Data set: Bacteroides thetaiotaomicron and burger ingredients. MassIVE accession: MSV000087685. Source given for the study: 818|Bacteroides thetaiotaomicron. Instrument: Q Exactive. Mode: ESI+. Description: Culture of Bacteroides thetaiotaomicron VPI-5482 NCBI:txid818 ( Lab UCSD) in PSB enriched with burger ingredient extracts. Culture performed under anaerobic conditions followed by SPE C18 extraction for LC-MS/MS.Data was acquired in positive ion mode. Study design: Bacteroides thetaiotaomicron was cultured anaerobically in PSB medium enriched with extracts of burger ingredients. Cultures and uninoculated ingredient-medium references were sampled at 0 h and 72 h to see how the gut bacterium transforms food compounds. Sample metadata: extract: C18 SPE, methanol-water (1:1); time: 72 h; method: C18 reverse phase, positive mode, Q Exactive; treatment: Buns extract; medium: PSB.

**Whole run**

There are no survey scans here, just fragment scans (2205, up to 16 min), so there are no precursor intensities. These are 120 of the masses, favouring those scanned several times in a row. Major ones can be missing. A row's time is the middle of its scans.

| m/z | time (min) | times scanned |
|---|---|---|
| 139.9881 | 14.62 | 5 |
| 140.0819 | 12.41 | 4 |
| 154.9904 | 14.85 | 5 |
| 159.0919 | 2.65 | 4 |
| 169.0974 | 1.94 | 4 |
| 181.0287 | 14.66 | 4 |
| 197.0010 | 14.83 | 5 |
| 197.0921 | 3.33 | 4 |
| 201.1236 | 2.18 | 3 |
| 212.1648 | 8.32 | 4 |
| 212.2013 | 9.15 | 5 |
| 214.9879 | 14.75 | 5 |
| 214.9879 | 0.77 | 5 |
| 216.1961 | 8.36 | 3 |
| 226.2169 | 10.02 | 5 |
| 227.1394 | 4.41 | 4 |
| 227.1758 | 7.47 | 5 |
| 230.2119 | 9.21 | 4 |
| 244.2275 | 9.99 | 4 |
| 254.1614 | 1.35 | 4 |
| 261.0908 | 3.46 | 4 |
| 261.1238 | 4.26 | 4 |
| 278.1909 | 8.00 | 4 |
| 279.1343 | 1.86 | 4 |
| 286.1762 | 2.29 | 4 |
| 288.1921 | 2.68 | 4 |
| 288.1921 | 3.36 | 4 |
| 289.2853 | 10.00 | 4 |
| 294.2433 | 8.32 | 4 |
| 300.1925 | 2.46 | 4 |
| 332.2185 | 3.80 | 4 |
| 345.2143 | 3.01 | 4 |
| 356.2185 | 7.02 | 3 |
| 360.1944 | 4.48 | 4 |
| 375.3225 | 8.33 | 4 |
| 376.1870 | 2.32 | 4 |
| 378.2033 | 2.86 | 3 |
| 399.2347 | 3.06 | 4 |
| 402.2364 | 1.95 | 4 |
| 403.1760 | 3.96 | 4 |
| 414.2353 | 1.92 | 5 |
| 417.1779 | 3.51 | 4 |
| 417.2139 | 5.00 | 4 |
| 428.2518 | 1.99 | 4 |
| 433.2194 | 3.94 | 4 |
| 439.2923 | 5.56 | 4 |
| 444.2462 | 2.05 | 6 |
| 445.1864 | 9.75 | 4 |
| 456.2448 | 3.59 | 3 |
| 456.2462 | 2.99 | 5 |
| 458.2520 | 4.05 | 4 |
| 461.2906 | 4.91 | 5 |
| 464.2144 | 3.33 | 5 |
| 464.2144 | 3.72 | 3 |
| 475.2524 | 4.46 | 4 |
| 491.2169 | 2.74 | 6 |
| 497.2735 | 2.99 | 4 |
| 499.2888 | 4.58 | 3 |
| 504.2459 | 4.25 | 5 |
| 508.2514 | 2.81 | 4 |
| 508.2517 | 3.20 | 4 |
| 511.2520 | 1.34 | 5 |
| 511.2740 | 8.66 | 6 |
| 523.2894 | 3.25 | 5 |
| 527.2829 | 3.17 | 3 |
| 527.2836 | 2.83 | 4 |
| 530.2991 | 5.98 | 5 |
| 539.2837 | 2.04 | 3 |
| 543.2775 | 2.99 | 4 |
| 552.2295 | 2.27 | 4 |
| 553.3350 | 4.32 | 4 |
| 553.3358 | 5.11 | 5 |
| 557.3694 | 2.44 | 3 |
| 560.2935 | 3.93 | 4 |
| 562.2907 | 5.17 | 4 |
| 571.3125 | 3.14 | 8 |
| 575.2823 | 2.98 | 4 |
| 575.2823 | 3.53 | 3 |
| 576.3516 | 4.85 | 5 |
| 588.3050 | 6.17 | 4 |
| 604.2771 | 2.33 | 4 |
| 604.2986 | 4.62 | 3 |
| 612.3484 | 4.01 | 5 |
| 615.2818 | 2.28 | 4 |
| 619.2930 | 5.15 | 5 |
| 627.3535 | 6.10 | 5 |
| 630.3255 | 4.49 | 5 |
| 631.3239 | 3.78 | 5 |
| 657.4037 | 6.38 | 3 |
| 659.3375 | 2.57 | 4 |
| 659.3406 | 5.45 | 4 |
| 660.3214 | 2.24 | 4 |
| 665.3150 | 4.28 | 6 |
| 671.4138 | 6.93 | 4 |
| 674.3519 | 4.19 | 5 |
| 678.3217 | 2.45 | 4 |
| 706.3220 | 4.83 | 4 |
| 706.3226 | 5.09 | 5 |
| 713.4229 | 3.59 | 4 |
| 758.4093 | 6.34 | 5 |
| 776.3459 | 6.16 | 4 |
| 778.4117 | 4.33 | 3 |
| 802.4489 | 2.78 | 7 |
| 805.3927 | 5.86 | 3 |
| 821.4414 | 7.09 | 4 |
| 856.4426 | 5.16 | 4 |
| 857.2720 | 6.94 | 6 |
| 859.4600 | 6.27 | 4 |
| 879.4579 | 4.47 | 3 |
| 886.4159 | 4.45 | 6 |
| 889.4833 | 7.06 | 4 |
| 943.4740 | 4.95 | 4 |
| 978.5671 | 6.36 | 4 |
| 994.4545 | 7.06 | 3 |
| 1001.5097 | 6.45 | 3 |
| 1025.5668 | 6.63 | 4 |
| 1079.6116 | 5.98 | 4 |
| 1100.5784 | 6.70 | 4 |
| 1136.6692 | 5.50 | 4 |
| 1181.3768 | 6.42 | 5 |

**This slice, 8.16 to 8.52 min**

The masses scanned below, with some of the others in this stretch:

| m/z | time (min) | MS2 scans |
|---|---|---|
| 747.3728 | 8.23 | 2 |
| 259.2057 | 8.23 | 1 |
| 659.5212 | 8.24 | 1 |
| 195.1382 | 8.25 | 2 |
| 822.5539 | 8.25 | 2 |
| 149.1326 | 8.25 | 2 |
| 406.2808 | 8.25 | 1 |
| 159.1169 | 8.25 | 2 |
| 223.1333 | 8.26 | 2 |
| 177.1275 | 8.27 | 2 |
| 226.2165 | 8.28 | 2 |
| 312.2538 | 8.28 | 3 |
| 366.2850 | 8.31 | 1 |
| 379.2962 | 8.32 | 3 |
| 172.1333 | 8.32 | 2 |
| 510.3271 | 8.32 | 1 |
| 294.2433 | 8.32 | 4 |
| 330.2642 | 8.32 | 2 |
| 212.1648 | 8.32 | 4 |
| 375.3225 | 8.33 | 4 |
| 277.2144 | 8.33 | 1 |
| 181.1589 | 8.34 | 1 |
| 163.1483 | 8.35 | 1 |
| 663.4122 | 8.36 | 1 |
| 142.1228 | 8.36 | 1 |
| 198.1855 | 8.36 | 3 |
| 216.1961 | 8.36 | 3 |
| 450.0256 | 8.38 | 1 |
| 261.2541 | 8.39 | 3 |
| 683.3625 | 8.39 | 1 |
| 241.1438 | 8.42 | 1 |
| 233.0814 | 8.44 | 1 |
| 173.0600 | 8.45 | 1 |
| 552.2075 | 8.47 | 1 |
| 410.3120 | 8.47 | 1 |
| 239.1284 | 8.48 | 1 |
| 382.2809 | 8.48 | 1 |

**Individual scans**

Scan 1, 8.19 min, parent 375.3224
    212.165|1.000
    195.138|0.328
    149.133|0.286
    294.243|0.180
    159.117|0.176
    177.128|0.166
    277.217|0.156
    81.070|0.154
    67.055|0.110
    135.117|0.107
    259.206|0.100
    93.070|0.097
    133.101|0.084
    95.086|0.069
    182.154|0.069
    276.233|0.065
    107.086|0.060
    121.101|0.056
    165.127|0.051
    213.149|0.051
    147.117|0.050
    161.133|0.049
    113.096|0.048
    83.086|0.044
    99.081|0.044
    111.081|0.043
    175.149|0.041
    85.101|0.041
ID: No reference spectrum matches. Candidate ion formulas, none certain: C20H43N2O4+ 0.16. Low-mass fragments fit 165.127 C11H17O+, 159.117 C12H15+, 149.133 C11H17+, 135.117 C10H15+, 133.101 C10H13+, 121.101 C9H13+, 107.086 C8H11+, 95.086 C7H11+, 93.070 C7H9+, 81.070 C6H9+, 67.055 C5H7+.

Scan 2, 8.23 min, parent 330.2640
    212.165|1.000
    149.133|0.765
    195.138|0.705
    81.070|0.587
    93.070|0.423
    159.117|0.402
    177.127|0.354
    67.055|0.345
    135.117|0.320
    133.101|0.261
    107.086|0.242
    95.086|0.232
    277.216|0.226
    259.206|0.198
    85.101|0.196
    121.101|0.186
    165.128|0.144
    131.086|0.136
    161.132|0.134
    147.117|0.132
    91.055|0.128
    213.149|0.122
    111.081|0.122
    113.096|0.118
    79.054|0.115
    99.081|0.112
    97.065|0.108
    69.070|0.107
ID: Tentative composition C18H36NO4+.
Annotated peaks:
m/z 277.216 C18H29O2+ (loss of 2 H2O + NH3)
m/z 259.206 C18H27O+
m/z 213.149 C12H21O3+
m/z 212.165 C12H22NO2+
m/z 177.127 C12H17O+
m/z 165.128 C11H17O+
m/z 161.132 C12H17+
m/z 159.117 C12H15+
m/z 149.133 C11H17+
m/z 147.117 C11H15+
m/z 135.117 C10H15+
m/z 133.101 C10H13+
m/z 131.086 C10H11+
m/z 121.101 C9H13+
m/z 113.096 C7H13O+
m/z 111.081 C7H11O+
m/z 107.086 C8H11+
m/z 99.081 C6H11O+
m/z 97.065 C6H9O+
m/z 95.086 C7H11+
m/z 93.070 C7H9+
m/z 91.055 C7H7+
m/z 85.101 C6H13+
m/z 81.070 C6H9+
m/z 79.054 C6H7+
m/z 69.070 C5H9+
m/z 67.055 C5H7+

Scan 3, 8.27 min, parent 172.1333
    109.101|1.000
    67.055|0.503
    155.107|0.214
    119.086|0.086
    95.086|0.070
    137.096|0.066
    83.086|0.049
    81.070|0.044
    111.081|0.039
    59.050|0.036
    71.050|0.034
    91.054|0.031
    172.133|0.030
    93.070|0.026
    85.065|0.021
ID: Ion formula C9H18NO2+; adduct and structure open.
Annotated peaks:
m/z 172.133 precursor
m/z 155.107 C9H15O2+ (loss of NH3)
m/z 137.096 C9H13O+ (loss of H2O + NH3)
m/z 119.086 C9H11+ (loss of 2 H2O + NH3)
m/z 109.101 C8H13+ (loss of CH5NO2)
m/z 95.086 C7H11+ (loss of C2H7NO2)
m/z 83.086 C6H11+ (loss of C3H7NO2)
m/z 81.070 C6H9+ (loss of C3H9NO2)
m/z 67.055 C5H7+

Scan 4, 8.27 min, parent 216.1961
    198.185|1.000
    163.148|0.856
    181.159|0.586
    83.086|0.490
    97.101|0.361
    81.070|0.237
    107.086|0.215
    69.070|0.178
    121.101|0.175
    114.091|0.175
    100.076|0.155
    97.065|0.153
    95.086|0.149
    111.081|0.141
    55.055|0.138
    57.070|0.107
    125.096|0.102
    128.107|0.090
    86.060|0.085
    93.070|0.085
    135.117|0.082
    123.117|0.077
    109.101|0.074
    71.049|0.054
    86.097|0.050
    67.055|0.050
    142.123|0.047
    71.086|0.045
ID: Ion formula C12H26NO2+; adduct and structure open.
Annotated peaks:
m/z 198.185 C12H24NO+ (loss of H2O)
m/z 181.159 C12H21O+ (loss of H2O + NH3)
m/z 163.148 C12H19+ (loss of 2 H2O + NH3)
m/z 142.123 C8H16NO+ (loss of C4H10O)
m/z 135.117 C10H15+
m/z 128.107 C7H14NO+ (loss of C5H12O)
m/z 123.117 C9H15+
m/z 121.101 C9H13+
m/z 114.091 C6H12NO+
m/z 111.081 C7H11O+
m/z 109.101 C8H13+
m/z 107.086 C8H11+
m/z 100.076 C5H10NO+
m/z 97.101 C7H13+
m/z 97.065 C6H9O+
m/z 95.086 C7H11+
m/z 93.070 C7H9+
m/z 86.097 C5H12N+
m/z 86.060 C4H8NO+
m/z 83.086 C6H11+
m/z 81.070 C6H9+
m/z 71.086 C5H11+
m/z 71.049 C4H7O+
m/z 69.070 C5H9+
m/z 67.055 C5H7+
m/z 57.070 C4H9+
m/z 55.055 C4H7+

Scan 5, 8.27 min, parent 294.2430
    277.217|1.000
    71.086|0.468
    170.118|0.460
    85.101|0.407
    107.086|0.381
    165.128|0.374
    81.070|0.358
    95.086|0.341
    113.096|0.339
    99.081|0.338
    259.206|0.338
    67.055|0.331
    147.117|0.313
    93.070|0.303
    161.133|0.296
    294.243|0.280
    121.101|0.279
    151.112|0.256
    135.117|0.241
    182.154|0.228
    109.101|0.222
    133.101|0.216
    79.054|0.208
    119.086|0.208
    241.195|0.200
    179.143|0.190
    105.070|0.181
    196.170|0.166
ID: Ion formula C18H32NO2+; adduct and structure open.
Annotated peaks:
m/z 294.243 precursor
m/z 277.217 C18H29O2+ (loss of NH3)
m/z 259.206 C18H27O+ (loss of H2O + NH3)
m/z 241.195 C18H25+ (loss of 2 H2O + NH3)
m/z 196.170 C12H22NO+ (loss of C6H10O)
m/z 182.154 C11H20NO+
m/z 179.143 C12H19O+
m/z 170.118 C9H16NO2+
m/z 165.128 C11H17O+
m/z 161.133 C12H17+
m/z 151.112 C10H15O+
m/z 147.117 C11H15+
m/z 135.117 C10H15+
m/z 133.101 C10H13+
m/z 121.101 C9H13+
m/z 119.086 C9H11+
m/z 113.096 C7H13O+
m/z 109.101 C8H13+
m/z 107.086 C8H11+
m/z 105.070 C8H9+
m/z 99.081 C6H11O+
m/z 95.086 C7H11+
m/z 93.070 C7H9+
m/z 85.101 C6H13+
m/z 81.070 C6H9+
m/z 79.054 C6H7+
m/z 71.086 C5H11+
m/z 67.055 C5H7+

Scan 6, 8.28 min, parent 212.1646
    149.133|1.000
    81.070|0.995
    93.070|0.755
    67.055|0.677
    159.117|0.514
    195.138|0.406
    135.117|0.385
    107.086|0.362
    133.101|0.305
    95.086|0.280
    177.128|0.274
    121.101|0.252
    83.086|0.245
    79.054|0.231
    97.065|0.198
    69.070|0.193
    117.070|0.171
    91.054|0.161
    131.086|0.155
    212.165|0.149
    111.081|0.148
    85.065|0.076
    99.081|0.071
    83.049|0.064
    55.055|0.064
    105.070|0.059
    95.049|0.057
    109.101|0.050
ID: Ion formula C12H22NO2+; adduct and structure open.
Annotated peaks:
m/z 212.165 precursor
m/z 195.138 C12H19O2+ (loss of NH3)
m/z 177.128 C12H17O+ (loss of H2O + NH3)
m/z 159.117 C12H15+ (loss of 2 H2O + NH3)
m/z 149.133 C11H17+ (loss of CH5NO2)
m/z 135.117 C10H15+ (loss of C2H7NO2)
m/z 133.101 C10H13+
m/z 131.086 C10H11+
m/z 121.101 C9H13+ (loss of C3H9NO2)
m/z 117.070 C9H9+
m/z 111.081 C7H11O+
m/z 109.101 C8H13+
m/z 107.086 C8H11+
m/z 105.070 C8H9+
m/z 99.081 C6H11O+
m/z 97.065 C6H9O+
m/z 95.086 C7H11+
m/z 95.049 C6H7O+
m/z 93.070 C7H9+
m/z 91.054 C7H7+
m/z 85.065 C5H9O+
m/z 83.086 C6H11+
m/z 83.049 C5H7O+
m/z 81.070 C6H9+
m/z 79.054 C6H7+
m/z 69.070 C5H9+
m/z 67.055 C5H7+
m/z 55.055 C4H7+

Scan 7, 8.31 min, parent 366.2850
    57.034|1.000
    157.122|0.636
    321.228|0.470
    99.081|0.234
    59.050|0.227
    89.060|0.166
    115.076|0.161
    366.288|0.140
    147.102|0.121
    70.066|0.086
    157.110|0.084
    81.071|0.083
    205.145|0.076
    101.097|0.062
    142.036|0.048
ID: Ion formula C18H40NO6+; adduct and structure open.
Annotated peaks:
m/z 366.288 precursor
m/z 321.228 C16H33O6+ (loss of C2H7N)
m/z 205.145 C10H21O4+
m/z 157.122 C9H17O2+
m/z 147.102 C7H15O3+
m/z 115.076 C6H11O2+
m/z 101.097 C6H13O+
m/z 99.081 C6H11O+
m/z 89.060 C4H9O2+
m/z 81.071 C6H9+
m/z 59.050 C3H7O+
m/z 57.034 C3H5O+
Chance of each structure for C18H36O6 [M+NH4]+:
C=CCOCC(C)OCC(C)OCC(C)OCC(C)OCC(C)O: 0.11
C=CCOC(C)COC(C)COC(C)COC(C)COC(C)CO: 0.07
something else: 0.82

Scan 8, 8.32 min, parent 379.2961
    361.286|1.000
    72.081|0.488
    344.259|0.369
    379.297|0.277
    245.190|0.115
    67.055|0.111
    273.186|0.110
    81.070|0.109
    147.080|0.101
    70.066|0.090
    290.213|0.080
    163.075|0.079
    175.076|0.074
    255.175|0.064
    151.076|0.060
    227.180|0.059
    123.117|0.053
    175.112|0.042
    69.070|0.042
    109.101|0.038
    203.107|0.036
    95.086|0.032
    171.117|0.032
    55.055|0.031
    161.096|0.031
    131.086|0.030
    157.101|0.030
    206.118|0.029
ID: Likely formula C22H38N2O3 ([M+H]+, ion C22H39N2O3+).
Annotated peaks:
m/z 379.297 precursor
m/z 361.286 C22H37N2O2+ (loss of H2O)
m/z 344.259 C22H34NO2+ (loss of H2O + NH3)
m/z 290.213 C18H28NO2+ (loss of C4H11NO)
m/z 245.190 C17H25O+
m/z 175.112 C12H15O+
m/z 175.076 C11H11O2+
m/z 163.075 C10H11O2+
m/z 151.076 C9H11O2+
m/z 147.080 C10H11O+
m/z 123.117 C9H15+
m/z 81.070 C6H9+
m/z 72.081 C4H10N+
m/z 70.066 C4H8N+
m/z 69.070 C5H9+
m/z 67.055 C5H7+

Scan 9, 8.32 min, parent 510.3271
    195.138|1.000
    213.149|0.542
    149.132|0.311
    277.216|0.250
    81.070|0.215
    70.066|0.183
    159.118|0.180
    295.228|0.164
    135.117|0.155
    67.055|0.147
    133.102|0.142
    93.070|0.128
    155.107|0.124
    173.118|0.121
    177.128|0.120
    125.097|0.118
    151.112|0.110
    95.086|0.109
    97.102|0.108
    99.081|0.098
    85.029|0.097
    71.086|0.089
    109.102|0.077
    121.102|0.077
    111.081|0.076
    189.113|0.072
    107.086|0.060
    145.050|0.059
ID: Likely formula C24H44O10 ([M+NH4]+, ion C24H48NO10+). Class: Fatty Acyls.
Annotated peaks:
m/z 277.216 C18H29O2+
m/z 213.149 C12H21O3+
m/z 195.138 C12H19O2+
m/z 189.113 C9H17O4+
m/z 177.128 C12H17O+
m/z 173.118 C9H17O3+
m/z 159.118 C12H15+
m/z 155.107 C9H15O2+
m/z 151.112 C10H15O+
m/z 149.132 C11H17+
m/z 145.050 C6H9O4+
m/z 135.117 C10H15+
m/z 133.102 C10H13+
m/z 125.097 C8H13O+
m/z 121.102 C9H13+
m/z 111.081 C7H11O+
m/z 109.102 C8H13+
m/z 107.086 C8H11+
m/z 99.081 C6H11O+
m/z 97.102 C7H13+
m/z 95.086 C7H11+
m/z 93.070 C7H9+
m/z 85.029 C4H5O2+
m/z 81.070 C6H9+
m/z 71.086 C5H11+
m/z 67.055 C5H7+

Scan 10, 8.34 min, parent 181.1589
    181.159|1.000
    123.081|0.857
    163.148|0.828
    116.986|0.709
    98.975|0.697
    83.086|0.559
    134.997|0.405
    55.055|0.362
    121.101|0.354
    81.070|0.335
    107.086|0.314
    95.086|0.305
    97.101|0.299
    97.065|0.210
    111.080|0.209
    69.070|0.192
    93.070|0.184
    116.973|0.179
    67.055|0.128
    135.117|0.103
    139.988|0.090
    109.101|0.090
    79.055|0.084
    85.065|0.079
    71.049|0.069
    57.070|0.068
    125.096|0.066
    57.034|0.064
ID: Ion formula C12H21O+; adduct and structure open.
Annotated peaks:
m/z 181.159 precursor
m/z 163.148 C12H19+ (loss of H2O)
m/z 135.117 C10H15+ (loss of C2H6O)
m/z 125.096 C8H13O+ (loss of C4H8)
m/z 123.081 C8H11O+ (loss of C4H10)
m/z 121.101 C9H13+ (loss of C3H8O)
m/z 111.080 C7H11O+ (loss of C5H10)
m/z 109.101 C8H13+ (loss of C4H8O)
m/z 107.086 C8H11+ (loss of C4H10O)
m/z 97.101 C7H13+ (loss of C5H8O)
m/z 97.065 C6H9O+ (loss of C6H12)
m/z 95.086 C7H11+ (loss of C5H10O)
m/z 93.070 C7H9+ (loss of C5H12O)
m/z 85.065 C5H9O+ (loss of C7H12)
m/z 83.086 C6H11+ (loss of C6H10O)
m/z 81.070 C6H9+
m/z 79.055 C6H7+
m/z 71.049 C4H7O+
m/z 69.070 C5H9+
m/z 67.055 C5H7+
m/z 57.070 C4H9+
m/z 57.034 C3H5O+
m/z 55.055 C4H7+

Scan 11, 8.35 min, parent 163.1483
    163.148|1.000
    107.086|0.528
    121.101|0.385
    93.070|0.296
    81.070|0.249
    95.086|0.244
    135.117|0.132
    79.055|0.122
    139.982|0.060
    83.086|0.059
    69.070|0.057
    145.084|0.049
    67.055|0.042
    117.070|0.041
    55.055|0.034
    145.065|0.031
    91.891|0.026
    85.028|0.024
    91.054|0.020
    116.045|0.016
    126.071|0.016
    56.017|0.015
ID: Ion formula C12H19+; adduct and structure open.
Annotated peaks:
m/z 163.148 precursor
m/z 135.117 C10H15+ (loss of C2H4)
m/z 121.101 C9H13+ (loss of C3H6)
m/z 107.086 C8H11+ (loss of C4H8)
m/z 95.086 C7H11+ (loss of C5H8)
m/z 93.070 C7H9+ (loss of C5H10)
m/z 83.086 C6H11+ (loss of C6H8)
m/z 81.070 C6H9+ (loss of C6H10)
m/z 79.055 C6H7+ (loss of C6H12)
m/z 69.070 C5H9+ (loss of C7H10)
m/z 67.055 C5H7+ (loss of C7H12)
m/z 55.055 C4H7+

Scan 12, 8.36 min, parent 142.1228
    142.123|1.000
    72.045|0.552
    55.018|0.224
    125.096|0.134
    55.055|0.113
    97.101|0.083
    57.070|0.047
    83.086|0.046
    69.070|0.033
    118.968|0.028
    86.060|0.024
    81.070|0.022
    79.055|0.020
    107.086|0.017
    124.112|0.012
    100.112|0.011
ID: Ion formula C8H16NO+; adduct and structure open.
Annotated peaks:
m/z 142.123 precursor
m/z 125.096 C8H13O+ (loss of NH3)
m/z 97.101 C7H13+ (loss of CH3NO)
m/z 86.060 C4H8NO+ (loss of C4H8)
m/z 83.086 C6H11+ (loss of C2H5NO)
m/z 72.045 C3H6NO+ (loss of C5H10)
m/z 69.070 C5H9+ (loss of C3H7NO)
m/z 57.070 C4H9+ (loss of C4H7NO)
m/z 55.055 C4H7+ (loss of C4H9NO)
m/z 55.018 C3H3O+ (loss of C5H13N)

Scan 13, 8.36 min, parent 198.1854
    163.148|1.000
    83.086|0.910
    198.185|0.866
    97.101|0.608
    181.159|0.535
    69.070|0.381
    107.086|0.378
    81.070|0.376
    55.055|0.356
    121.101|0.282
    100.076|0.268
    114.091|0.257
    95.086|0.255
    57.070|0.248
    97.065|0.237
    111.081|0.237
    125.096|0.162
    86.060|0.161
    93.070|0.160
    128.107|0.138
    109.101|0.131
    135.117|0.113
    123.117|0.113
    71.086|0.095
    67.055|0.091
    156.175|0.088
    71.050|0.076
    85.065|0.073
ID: Ion formula C12H24NO+; adduct and structure open.
Annotated peaks:
m/z 198.185 precursor
m/z 181.159 C12H21O+ (loss of NH3)
m/z 163.148 C12H19+ (loss of H2O + NH3)
m/z 156.175 C10H22N+ (loss of C2H2O)
m/z 135.117 C10H15+
m/z 128.107 C7H14NO+ (loss of C5H10)
m/z 125.096 C8H13O+ (loss of C4H11N)
m/z 123.117 C9H15+ (loss of C3H9NO)
m/z 121.101 C9H13+
m/z 114.091 C6H12NO+ (loss of C6H12)
m/z 111.081 C7H11O+ (loss of C5H13N)
m/z 109.101 C8H13+ (loss of C4H11NO)
m/z 107.086 C8H11+
m/z 100.076 C5H10NO+ (loss of C7H14)
m/z 97.101 C7H13+
m/z 97.065 C6H9O+
m/z 95.086 C7H11+
m/z 93.070 C7H9+
m/z 86.060 C4H8NO+
m/z 85.065 C5H9O+
m/z 83.086 C6H11+
m/z 81.070 C6H9+
m/z 71.086 C5H11+
m/z 71.050 C4H7O+
m/z 69.070 C5H9+
m/z 67.055 C5H7+
m/z 57.070 C4H9+
m/z 55.055 C4H7+

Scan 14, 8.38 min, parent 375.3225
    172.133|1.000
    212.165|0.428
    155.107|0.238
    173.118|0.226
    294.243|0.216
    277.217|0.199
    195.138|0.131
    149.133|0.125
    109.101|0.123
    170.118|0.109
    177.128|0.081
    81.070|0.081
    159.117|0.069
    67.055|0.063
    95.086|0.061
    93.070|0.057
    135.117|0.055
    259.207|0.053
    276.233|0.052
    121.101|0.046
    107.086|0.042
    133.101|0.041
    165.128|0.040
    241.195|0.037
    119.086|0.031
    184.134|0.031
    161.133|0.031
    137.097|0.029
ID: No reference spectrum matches. Candidate ion formulas, none certain: C20H43N2O4+ 0.44. Low-mass fragments fit 173.118 C9H17O3+, 172.133 C9H18NO2+, 170.118 C9H16NO2+, 159.117 C12H15+, 155.107 C9H15O2+, 149.133 C11H17+, 135.117 C10H15+, 109.101 C8H13+, 95.086 C7H11+, 93.070 C7H9+, 81.070 C6H9+, 67.055 C5H7+.

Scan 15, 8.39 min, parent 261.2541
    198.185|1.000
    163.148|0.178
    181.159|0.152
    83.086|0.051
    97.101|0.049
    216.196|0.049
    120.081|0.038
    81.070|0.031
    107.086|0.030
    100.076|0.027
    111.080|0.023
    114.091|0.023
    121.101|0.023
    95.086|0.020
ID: Tentative composition C14H33N2O2+.
Annotated peaks:
m/z 216.196 C12H26NO2+ (loss of C2H7N)
m/z 198.185 C12H24NO+
m/z 97.101 C7H13+
m/z 83.086 C6H11+

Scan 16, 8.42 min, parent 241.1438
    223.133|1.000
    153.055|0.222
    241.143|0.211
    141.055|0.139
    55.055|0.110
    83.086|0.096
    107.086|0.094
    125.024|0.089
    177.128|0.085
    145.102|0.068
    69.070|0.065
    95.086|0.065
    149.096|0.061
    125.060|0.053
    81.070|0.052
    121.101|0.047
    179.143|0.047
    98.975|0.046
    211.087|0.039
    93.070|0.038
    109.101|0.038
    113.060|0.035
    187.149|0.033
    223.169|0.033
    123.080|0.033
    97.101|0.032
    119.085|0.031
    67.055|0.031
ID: Likely formula C13H20O4 ([M+H]+, ion C13H21O4+).
Annotated peaks:
m/z 241.143 precursor
m/z 223.133 C13H19O3+ (loss of H2O)
m/z 179.143 C12H19O+ (loss of CH2O3)
m/z 177.128 C12H17O+ (loss of CH2O2 + H2O)
m/z 153.055 C8H9O3+ (loss of C5H12O)
m/z 149.096 C10H13O+ (loss of C3H8O3)
m/z 145.102 C11H13+
m/z 141.055 C7H9O3+
m/z 125.060 C7H9O2+
m/z 125.024 C6H5O3+
m/z 121.101 C9H13+
m/z 107.086 C8H11+
m/z 95.086 C7H11+
m/z 83.086 C6H11+
m/z 81.070 C6H9+
m/z 69.070 C5H9+
m/z 55.055 C4H7+

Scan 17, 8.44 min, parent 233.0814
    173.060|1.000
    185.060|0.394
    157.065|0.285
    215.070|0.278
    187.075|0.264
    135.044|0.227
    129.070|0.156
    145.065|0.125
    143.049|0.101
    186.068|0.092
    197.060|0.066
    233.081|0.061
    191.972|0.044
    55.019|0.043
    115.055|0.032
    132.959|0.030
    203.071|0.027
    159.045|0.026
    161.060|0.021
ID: Ion formula C13H13O4+; adduct and structure open.
Annotated peaks:
m/z 233.081 precursor
m/z 215.070 C13H11O3+ (loss of H2O)
m/z 197.060 C13H9O2+ (loss of 2 H2O)
m/z 187.075 C12H11O2+ (loss of CH2O2)
m/z 185.060 C12H9O2+ (loss of CH4O2)
m/z 173.060 C11H9O2+ (loss of C2H4O2)
m/z 157.065 C11H9O+ (loss of C2H4O3)
m/z 145.065 C10H9O+ (loss of C3H4O3)
m/z 143.049 C10H7O+ (loss of C3H6O3)
m/z 135.044 C8H7O2+ (loss of C5H6O2)
m/z 129.070 C10H9+
m/z 55.019 C3H3O+

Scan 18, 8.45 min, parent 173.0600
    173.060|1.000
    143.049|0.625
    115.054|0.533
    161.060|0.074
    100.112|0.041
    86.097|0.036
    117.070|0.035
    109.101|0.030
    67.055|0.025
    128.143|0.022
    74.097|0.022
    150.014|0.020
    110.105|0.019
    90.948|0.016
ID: Ion formula C11H9O2+; adduct and structure open.
Annotated peaks:
m/z 173.060 precursor
m/z 143.049 C10H7O+ (loss of CH2O)
m/z 117.070 C9H9+ (loss of C2O2)
m/z 115.054 C9H7+ (loss of C2H2O2)

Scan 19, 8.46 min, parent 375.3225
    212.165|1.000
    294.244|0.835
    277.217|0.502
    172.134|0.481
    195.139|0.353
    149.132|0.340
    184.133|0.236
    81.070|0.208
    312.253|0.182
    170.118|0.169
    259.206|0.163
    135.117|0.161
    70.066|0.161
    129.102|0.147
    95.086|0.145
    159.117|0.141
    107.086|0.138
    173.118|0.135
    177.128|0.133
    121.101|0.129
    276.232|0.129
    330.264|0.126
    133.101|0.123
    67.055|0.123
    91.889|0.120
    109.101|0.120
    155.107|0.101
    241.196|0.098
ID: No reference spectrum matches. Candidate ion formulas, none certain: C20H43N2O4+ 0.39. Losses from the precursor: C2H7N to 330.264. Low-mass fragments fit 173.118 C9H17O3+, 172.134 C9H18NO2+, 170.118 C9H16NO2+, 159.117 C12H15+, 155.107 C9H15O2+, 149.132 C11H17+, 135.117 C10H15+, 133.101 C10H13+, 129.102 C6H13N2O+, 121.101 C9H13+, 109.101 C8H13+, 107.086 C8H11+, 95.086 C7H11+, 81.070 C6H9+, 70.066 C4H8N+, 67.055 C5H7+.

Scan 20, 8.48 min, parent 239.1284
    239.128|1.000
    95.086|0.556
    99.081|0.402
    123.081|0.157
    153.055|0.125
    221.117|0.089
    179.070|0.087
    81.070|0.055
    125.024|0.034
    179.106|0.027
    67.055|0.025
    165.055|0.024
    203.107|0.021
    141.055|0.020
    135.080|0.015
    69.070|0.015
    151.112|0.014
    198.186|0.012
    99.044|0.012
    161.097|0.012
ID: Ion formula C13H19O4+; adduct and structure open.
Annotated peaks:
m/z 239.128 precursor
m/z 221.117 C13H17O3+ (loss of H2O)
m/z 179.106 C11H15O2+ (loss of C2H4O2)
m/z 179.070 C10H11O3+ (loss of C3H8O)
m/z 165.055 C9H9O3+ (loss of C4H10O)
m/z 153.055 C8H9O3+ (loss of C5H10O)
m/z 125.024 C6H5O3+
m/z 123.081 C8H11O+
m/z 99.081 C6H11O+
m/z 95.086 C7H11+
m/z 81.070 C6H9+
m/z 67.055 C5H7+

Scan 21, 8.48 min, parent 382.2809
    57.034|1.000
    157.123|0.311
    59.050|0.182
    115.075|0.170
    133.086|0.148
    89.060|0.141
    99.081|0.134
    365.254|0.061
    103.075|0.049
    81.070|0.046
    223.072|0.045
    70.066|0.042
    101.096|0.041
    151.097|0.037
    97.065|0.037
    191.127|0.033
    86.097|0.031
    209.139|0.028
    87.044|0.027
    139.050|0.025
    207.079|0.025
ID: Likely formula C18H36O7 ([M+NH4]+, ion C18H40NO7+).
Annotated peaks:
m/z 365.254 C18H37O7+ (loss of NH3)
m/z 157.123 C9H17O2+
m/z 133.086 C6H13O3+
m/z 115.075 C6H11O2+
m/z 103.075 C5H11O2+
m/z 101.096 C6H13O+
m/z 99.081 C6H11O+
m/z 89.060 C4H9O2+
m/z 81.070 C6H9+
m/z 59.050 C3H7O+
m/z 57.034 C3H5O+
Chance of each structure for C18H36O7 [M+NH4]+:
C=CCOCC(C)OCC(C)OCC(C)OCCOCCOCCO (in silico): 0.18
something else: 0.82

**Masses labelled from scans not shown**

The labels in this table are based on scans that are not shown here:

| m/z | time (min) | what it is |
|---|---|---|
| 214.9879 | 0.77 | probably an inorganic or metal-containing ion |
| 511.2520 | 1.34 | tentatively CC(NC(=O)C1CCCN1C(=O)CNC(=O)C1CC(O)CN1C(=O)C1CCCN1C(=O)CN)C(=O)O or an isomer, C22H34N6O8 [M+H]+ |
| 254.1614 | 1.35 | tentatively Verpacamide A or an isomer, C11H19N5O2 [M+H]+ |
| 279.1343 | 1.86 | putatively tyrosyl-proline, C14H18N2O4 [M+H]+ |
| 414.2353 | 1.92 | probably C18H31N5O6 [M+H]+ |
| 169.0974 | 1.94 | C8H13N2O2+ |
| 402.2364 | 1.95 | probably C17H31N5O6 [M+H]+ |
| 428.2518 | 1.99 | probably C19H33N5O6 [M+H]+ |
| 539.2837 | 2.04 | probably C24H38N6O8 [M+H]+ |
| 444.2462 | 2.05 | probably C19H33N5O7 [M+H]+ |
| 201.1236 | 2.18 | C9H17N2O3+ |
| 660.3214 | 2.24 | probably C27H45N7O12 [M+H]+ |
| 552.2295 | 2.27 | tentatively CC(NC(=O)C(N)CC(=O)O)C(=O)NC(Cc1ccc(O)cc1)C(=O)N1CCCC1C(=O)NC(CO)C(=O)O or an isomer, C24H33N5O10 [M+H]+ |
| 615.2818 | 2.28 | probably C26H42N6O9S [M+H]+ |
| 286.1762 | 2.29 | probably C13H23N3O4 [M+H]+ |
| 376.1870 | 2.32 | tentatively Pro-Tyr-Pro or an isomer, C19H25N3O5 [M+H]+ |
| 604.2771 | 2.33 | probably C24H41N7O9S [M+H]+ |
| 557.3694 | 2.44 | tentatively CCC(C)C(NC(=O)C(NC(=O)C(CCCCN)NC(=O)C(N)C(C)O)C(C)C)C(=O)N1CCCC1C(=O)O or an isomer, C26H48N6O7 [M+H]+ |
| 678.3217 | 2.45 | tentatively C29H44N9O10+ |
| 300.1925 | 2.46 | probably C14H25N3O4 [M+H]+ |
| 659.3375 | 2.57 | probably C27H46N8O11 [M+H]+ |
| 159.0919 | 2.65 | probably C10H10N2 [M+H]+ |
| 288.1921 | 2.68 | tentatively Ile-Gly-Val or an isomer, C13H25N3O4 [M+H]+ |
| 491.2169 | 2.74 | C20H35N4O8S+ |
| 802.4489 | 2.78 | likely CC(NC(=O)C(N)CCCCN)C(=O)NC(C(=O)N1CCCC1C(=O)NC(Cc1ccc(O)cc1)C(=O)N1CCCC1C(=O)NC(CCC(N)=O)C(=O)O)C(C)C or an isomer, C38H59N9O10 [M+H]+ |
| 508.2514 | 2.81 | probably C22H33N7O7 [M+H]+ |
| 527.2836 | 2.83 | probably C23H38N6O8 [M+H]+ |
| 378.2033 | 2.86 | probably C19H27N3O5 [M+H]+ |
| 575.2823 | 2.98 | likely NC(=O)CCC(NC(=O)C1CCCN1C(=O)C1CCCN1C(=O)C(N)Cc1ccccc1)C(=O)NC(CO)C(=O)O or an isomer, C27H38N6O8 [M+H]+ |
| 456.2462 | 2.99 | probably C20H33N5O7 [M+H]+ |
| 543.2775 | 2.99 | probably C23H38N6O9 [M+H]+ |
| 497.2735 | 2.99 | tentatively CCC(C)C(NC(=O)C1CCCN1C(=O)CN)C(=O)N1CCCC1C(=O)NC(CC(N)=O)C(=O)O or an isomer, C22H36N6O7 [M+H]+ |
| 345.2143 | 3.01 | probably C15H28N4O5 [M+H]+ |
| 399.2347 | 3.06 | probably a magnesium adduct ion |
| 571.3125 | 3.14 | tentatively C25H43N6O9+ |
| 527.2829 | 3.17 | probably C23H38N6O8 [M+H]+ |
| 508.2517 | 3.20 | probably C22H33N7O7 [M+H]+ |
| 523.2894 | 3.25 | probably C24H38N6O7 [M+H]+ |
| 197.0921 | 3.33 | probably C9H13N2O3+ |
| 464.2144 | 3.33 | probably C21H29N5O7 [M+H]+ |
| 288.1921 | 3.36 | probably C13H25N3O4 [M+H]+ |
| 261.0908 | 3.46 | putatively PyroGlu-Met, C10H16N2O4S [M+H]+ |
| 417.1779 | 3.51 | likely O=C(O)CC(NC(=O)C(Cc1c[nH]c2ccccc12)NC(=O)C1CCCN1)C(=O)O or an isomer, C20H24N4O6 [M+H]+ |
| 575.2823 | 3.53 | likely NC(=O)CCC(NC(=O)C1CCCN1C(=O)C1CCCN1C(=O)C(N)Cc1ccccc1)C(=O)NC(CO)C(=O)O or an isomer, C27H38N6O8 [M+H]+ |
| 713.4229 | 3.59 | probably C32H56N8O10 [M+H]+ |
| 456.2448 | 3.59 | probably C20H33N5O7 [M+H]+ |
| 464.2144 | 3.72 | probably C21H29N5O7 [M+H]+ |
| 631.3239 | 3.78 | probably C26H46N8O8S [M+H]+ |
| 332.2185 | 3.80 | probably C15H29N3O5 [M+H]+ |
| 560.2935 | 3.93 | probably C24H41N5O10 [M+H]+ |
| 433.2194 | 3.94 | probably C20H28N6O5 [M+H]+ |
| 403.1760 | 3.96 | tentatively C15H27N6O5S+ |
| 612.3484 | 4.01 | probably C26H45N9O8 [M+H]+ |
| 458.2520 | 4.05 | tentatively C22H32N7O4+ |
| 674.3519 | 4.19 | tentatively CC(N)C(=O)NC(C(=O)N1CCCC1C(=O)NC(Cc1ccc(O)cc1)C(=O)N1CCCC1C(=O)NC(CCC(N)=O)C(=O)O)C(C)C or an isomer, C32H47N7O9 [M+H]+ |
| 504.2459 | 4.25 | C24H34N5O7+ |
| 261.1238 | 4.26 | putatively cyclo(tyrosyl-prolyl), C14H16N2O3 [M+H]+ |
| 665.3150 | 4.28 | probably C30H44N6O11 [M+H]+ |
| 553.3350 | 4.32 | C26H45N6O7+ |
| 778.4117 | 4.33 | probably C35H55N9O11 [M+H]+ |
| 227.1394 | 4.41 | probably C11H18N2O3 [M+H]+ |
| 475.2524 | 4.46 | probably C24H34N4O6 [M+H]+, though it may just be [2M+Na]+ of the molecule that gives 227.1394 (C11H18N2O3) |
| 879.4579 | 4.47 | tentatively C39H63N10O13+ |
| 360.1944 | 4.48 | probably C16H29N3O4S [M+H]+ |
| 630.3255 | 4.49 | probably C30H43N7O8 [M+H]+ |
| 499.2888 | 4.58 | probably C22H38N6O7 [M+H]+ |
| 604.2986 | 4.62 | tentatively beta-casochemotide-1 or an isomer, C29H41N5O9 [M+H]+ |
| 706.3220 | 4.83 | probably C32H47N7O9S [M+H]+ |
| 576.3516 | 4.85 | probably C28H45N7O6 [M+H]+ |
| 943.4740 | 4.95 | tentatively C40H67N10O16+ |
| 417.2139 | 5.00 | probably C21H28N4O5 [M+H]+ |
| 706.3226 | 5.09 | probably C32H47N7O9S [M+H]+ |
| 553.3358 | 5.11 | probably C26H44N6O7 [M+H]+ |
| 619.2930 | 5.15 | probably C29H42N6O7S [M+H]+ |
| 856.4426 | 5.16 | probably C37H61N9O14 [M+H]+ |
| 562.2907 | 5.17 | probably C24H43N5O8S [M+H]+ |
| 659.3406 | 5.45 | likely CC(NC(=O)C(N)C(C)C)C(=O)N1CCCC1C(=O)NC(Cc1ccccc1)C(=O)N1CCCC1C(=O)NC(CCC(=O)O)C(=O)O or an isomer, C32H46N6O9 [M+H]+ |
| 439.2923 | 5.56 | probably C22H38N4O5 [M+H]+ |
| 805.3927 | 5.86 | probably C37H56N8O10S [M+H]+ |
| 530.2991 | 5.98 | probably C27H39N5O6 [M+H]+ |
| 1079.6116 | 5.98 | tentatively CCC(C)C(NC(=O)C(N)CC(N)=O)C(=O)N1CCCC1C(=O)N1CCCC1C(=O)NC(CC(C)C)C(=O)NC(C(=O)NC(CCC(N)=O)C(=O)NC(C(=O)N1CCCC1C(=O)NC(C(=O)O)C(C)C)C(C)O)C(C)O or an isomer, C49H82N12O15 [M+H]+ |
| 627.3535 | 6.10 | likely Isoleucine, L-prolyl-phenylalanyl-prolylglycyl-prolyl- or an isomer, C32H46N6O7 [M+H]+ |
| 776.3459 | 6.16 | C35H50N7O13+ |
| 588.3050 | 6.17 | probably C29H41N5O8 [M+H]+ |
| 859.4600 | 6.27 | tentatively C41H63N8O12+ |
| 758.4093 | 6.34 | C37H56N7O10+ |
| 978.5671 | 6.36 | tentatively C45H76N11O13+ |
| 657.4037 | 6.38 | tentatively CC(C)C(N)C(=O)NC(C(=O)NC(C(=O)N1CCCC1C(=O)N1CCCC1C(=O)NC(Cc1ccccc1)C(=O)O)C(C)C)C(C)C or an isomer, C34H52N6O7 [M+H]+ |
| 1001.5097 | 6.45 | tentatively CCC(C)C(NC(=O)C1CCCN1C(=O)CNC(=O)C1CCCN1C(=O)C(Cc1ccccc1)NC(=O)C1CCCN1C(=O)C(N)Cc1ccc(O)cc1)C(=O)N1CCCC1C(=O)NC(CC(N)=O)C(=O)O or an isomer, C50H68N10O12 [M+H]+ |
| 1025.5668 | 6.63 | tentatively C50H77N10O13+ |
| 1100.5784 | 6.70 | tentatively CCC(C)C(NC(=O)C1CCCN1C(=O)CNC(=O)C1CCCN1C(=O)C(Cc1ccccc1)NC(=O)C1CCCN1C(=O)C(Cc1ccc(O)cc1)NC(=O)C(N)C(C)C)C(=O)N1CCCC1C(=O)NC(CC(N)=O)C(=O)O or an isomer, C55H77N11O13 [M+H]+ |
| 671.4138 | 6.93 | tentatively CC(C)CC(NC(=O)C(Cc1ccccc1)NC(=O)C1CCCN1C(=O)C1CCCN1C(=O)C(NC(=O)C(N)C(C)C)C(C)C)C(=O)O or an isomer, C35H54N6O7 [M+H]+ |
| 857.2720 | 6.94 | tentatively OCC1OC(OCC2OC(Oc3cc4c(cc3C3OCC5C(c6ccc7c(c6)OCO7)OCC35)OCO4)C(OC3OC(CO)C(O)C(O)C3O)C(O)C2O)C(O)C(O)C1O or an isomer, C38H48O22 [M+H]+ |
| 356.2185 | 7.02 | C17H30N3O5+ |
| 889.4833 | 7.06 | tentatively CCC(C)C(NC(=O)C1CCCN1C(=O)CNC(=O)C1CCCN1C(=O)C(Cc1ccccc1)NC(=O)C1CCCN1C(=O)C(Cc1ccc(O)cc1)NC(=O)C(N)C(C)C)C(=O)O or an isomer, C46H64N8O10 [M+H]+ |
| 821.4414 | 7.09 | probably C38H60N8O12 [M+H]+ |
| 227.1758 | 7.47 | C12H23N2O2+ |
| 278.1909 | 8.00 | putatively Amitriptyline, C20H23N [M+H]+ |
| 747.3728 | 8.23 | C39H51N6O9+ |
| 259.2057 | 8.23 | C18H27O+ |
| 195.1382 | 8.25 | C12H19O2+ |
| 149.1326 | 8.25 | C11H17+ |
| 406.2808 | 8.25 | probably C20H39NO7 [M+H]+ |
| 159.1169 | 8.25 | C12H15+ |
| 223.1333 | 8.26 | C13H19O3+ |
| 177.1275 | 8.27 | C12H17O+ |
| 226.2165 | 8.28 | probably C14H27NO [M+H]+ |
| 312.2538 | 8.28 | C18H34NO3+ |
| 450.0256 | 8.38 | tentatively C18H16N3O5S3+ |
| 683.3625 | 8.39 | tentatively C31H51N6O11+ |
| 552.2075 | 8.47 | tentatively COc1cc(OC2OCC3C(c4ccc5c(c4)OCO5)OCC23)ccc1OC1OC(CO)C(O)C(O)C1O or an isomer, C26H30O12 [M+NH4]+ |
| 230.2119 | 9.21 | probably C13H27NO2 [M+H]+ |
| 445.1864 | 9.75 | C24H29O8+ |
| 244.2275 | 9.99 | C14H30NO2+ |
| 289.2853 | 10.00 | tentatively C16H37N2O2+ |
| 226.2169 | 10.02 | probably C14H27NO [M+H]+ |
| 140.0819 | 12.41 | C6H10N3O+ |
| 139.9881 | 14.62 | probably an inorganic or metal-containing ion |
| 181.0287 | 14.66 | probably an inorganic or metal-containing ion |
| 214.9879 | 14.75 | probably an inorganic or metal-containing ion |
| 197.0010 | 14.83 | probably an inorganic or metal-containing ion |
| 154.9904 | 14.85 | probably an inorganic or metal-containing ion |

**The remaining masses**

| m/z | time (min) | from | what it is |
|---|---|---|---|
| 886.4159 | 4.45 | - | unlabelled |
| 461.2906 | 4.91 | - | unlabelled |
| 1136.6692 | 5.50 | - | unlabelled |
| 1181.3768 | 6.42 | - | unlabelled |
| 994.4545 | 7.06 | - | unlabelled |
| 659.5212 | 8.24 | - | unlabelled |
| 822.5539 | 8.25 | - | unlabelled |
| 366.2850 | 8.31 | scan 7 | C18H40NO6+ |
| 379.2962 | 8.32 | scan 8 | probably C22H38N2O3 [M+H]+ |
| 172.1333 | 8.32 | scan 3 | C9H18NO2+ |
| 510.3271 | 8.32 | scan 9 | probably C24H44O10 [M+NH4]+ |
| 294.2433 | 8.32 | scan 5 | C18H32NO2+ |
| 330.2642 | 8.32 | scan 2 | tentatively C18H36NO4+ |
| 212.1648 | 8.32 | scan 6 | C12H22NO2+ |
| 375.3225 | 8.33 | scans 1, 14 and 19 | unlabelled |
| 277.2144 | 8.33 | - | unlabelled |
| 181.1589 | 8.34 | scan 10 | C12H21O+ |
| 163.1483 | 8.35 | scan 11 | C12H19+ |
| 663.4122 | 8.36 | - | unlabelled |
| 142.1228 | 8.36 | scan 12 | C8H16NO+ |
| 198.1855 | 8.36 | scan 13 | C12H24NO+ |
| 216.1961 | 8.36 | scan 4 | C12H26NO2+ |
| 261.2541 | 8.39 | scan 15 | tentatively C14H33N2O2+ |
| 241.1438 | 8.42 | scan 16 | probably C13H20O4 [M+H]+ |
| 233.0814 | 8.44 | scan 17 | C13H13O4+ |
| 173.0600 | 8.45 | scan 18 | C11H9O2+ |
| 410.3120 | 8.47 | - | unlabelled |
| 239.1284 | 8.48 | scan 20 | C13H19O4+ |
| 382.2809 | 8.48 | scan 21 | probably C18H36O7 [M+NH4]+ |
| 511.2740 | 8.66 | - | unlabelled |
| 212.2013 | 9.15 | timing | probably [M+H-H2O]+ of the molecule that gives 230.2119 (C13H27NO2) |

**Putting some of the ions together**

- At 9.21 min, 2 masses probably come from one molecule, C13H27NO2: 230.2119 [M+H]+ and 212.2013 [M+H-H2O]+.